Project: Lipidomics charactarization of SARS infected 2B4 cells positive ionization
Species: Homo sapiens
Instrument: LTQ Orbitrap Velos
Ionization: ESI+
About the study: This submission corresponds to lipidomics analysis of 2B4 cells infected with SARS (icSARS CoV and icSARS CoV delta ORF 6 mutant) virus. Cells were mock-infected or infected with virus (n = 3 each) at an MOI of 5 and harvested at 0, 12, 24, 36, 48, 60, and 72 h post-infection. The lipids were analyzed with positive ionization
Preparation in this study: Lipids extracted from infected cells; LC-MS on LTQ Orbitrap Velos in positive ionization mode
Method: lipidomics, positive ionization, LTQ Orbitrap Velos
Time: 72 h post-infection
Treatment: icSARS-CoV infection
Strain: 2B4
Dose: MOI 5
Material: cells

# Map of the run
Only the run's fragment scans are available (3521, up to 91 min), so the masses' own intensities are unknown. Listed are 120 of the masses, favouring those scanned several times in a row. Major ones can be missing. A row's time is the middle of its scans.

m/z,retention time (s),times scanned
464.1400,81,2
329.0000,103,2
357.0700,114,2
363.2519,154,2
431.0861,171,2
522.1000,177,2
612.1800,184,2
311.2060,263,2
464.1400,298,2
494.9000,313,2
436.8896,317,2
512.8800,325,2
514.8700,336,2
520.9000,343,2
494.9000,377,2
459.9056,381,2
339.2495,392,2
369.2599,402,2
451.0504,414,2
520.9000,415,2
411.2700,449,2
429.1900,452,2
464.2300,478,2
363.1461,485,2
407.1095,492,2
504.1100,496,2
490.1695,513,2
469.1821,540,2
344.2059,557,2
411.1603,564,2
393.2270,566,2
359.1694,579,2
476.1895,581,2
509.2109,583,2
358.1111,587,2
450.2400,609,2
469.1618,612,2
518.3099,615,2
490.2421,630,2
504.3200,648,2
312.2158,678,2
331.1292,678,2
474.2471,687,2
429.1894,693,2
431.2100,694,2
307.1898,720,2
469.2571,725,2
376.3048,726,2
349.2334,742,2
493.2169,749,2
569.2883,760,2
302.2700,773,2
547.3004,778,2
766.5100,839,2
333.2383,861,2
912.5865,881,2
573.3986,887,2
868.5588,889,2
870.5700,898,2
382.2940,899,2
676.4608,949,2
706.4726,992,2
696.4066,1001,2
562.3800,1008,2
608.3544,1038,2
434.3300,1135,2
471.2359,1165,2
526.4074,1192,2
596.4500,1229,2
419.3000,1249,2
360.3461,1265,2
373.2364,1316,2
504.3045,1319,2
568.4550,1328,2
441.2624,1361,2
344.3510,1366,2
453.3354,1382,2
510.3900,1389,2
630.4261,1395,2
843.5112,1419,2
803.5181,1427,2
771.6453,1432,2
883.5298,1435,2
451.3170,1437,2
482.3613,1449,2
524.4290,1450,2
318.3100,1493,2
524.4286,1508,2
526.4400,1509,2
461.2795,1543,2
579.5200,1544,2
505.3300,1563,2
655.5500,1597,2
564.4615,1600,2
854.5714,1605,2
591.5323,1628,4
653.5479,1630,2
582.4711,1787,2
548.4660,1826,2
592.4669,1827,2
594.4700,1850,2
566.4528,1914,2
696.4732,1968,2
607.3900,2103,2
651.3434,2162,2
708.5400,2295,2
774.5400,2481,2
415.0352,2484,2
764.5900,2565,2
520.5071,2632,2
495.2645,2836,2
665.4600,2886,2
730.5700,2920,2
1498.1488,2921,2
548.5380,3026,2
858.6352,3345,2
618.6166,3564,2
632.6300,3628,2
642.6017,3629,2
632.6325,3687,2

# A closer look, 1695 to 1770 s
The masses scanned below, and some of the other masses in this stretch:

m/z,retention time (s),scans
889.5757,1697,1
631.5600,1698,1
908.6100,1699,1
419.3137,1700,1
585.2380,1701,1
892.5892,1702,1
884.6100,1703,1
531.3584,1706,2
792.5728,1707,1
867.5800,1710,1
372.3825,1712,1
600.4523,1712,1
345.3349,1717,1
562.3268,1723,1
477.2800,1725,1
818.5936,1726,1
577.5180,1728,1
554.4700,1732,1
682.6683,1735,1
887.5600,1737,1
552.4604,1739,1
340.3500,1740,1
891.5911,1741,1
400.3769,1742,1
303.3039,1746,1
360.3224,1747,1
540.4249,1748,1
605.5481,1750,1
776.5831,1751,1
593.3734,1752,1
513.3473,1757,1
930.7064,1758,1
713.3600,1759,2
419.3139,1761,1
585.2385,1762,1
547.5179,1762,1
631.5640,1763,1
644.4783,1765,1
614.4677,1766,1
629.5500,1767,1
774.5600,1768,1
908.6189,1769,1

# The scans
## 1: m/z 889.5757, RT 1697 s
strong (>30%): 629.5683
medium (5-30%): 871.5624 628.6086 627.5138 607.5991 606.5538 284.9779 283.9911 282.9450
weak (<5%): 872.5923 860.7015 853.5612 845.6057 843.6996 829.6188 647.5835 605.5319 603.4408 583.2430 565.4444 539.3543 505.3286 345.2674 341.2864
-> Tentatively the lipid PI 38:3 (C47H85O13P, [M+H]+). A better scan would help confirm this.
Fragment ions:
  629.5683: C38H77O6+
  627.5138: C44H67O2+
  607.5991: C40H79O3+
  605.5319: C35H73O7+
  505.3286: C26H50O7P+
  284.9779: C10H6O8P+

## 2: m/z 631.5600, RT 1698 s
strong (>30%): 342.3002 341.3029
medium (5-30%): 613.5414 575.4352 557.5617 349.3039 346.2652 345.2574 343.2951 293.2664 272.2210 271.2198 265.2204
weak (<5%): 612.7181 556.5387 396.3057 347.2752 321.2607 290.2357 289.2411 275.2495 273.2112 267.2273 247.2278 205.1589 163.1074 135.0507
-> Formula candidates: C36H75N2O6+ 0.16.

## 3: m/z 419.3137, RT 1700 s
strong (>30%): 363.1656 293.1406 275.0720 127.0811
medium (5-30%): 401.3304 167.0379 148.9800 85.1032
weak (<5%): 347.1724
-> Composition C26H43O4+; not identified further. A better scan would help confirm this. Some main peaks are unassigned, so the spectrum may be mixed.

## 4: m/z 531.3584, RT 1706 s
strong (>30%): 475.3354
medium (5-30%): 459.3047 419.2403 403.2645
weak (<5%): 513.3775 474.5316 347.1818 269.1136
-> Best ion formula, uncertain: C32H52O4P+. A better scan would help confirm this.

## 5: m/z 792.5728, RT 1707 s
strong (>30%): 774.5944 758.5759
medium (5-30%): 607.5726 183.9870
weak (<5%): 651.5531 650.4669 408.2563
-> Best ion formula, uncertain: C42H83NO10P+. A better scan would help confirm this. Some main peaks are unassigned, so the spectrum may be mixed.

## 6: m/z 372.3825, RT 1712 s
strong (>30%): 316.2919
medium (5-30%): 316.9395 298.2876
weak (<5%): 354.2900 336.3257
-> Best ion formula, uncertain: C23H50NO2+. A better scan would help confirm this. Some main peaks are unassigned, so the spectrum may be mixed.

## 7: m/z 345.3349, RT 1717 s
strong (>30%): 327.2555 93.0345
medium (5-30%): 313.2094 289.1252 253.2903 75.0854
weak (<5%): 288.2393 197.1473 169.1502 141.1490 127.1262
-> Best ion formula, uncertain: C21H45O3+. A better scan would help confirm this. Some main peaks are unassigned, so the spectrum may be mixed.

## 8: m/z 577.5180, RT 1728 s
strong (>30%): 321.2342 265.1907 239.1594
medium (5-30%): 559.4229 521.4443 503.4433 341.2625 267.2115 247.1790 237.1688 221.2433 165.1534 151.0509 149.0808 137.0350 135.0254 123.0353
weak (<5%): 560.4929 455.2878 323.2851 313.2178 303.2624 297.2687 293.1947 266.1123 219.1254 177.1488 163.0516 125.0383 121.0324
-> Best ion formula, uncertain: C37H69O4+. A better scan would help confirm this.

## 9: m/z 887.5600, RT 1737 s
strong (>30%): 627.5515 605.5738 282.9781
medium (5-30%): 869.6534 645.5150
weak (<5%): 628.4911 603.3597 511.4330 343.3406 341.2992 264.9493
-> Best ion formula, uncertain: C47H84O13P+. This ion alone may not settle the call.

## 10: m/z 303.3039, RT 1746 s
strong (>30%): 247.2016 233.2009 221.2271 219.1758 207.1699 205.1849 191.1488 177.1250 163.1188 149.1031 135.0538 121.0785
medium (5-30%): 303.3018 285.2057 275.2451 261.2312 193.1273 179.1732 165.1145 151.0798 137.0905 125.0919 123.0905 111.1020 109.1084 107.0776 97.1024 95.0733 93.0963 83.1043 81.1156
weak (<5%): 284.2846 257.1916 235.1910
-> Composition C22H39+; not identified further. A better scan would help confirm this. Some main peaks are unassigned, so the spectrum may be mixed.

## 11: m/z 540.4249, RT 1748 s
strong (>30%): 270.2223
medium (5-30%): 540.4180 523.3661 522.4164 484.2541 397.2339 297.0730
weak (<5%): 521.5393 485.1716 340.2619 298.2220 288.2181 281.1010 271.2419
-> Best ion formula, uncertain: C31H58NO6+. A better scan would help confirm this.
Fragment ions:
  522.4164: C31H56NO5+ (loss of H2O)
  271.2419: C20H31+
  270.2223: C19H28N+

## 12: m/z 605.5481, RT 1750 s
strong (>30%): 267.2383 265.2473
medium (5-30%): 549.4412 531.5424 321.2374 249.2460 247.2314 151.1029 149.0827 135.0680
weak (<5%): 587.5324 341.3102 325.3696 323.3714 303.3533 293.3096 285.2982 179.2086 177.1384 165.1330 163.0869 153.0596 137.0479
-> Best ion formula, uncertain: C39H73O4+.

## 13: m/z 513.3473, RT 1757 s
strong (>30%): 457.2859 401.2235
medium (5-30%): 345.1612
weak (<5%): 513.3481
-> Best ion formula, uncertain: C32H50O3P+.
Fragment ions:
  513.3481: C32H50O3P+ (precursor)
  457.2859: C28H42O3P+ (loss of C4H8)
  401.2235: C24H34O3P+
  345.1612: C20H26O3P+
Ranked candidates for C32H49O3P [M+H]+:
  CC(C)COp1oc2c(C(C)(C)C)cc(C(C)(C)C)cc2c2cc(C(C)(C)C)cc(C(C)(C)C)c2o1, p=0.12
  CCCCOp1oc2c(C(C)(C)C)cc(C(C)(C)C)cc2c2cc(C(C)(C)C)cc(C(C)(C)C)c2o1 (in silico), p=0.08
  CC(C)COp1oc2c(CC(C)C)cc(CC(C)C)cc2c2cc(CC(C)C)cc(CC(C)C)c2o1, p=0.04
  something else, p=0.76

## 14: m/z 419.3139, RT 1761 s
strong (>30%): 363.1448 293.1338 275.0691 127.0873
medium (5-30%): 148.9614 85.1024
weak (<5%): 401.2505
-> Best ion formula, uncertain: C26H43O4+. A better scan would help confirm this. Some main peaks are unassigned, so the spectrum may be mixed.

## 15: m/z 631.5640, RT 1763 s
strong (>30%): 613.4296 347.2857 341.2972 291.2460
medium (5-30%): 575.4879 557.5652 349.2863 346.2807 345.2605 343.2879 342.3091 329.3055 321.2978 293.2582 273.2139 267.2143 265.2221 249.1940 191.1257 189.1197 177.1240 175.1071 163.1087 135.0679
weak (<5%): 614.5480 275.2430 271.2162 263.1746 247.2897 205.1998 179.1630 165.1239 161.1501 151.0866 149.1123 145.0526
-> Best ion formula, uncertain: C41H75O4+. Some main peaks are unassigned, so the spectrum may be mixed.

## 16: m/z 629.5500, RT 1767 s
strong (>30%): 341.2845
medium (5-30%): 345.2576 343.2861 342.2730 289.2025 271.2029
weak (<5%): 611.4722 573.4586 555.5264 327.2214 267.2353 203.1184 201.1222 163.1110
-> Best ion formula, uncertain: C41H73O4+.
Fragment ions:
  345.2576: C26H33+
  341.2845: C24H37O+

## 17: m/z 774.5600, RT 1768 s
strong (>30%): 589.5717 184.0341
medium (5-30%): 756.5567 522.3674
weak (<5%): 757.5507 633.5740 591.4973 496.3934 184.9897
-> Best ion formula, uncertain: C42H81NO9P+. A better scan would help confirm this.

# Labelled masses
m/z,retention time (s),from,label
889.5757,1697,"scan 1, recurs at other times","tentatively PI 38:3, C47H85O13P [M+H]+ (perhaps background, or a peak's tail)"
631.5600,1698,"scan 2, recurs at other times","not assigned (perhaps background, or a peak's tail)"
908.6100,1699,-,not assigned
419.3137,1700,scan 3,probably C26H43O4+ (the spectrum may be mixed)
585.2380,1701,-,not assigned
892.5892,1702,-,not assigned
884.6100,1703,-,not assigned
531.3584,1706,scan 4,tentatively C32H52O4P+
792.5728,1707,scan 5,tentatively C42H83NO10P+ (the spectrum may be mixed)
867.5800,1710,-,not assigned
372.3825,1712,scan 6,tentatively C23H50NO2+ (the spectrum may be mixed)
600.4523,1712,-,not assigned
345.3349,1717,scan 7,tentatively C21H45O3+ (the spectrum may be mixed)
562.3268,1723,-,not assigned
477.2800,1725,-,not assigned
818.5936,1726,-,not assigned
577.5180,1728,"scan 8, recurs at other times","tentatively C37H69O4+ (perhaps background, or a peak's tail)"
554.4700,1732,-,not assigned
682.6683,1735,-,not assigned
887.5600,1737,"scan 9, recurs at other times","tentatively C47H84O13P+ (perhaps background, or a peak's tail)"
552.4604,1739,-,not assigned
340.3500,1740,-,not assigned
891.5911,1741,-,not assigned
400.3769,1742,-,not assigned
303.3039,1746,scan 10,probably C22H39+ (the spectrum may be mixed)
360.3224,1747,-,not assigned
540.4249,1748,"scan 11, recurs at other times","tentatively C31H58NO6+ (perhaps background, or a peak's tail)"
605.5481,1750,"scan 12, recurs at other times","tentatively C39H73O4+ (perhaps background, or a peak's tail)"
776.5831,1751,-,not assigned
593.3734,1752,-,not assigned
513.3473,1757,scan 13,tentatively C32H50O3P+
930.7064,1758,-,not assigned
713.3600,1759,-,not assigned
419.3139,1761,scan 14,tentatively C26H43O4+ (the spectrum may be mixed)
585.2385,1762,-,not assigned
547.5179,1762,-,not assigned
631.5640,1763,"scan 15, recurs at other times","tentatively C41H75O4+ (the spectrum may be mixed) (perhaps background, or a peak's tail)"
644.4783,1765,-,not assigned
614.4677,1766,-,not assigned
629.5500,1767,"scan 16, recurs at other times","tentatively C41H73O4+ (perhaps background, or a peak's tail)"
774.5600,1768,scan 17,tentatively C42H81NO9P+
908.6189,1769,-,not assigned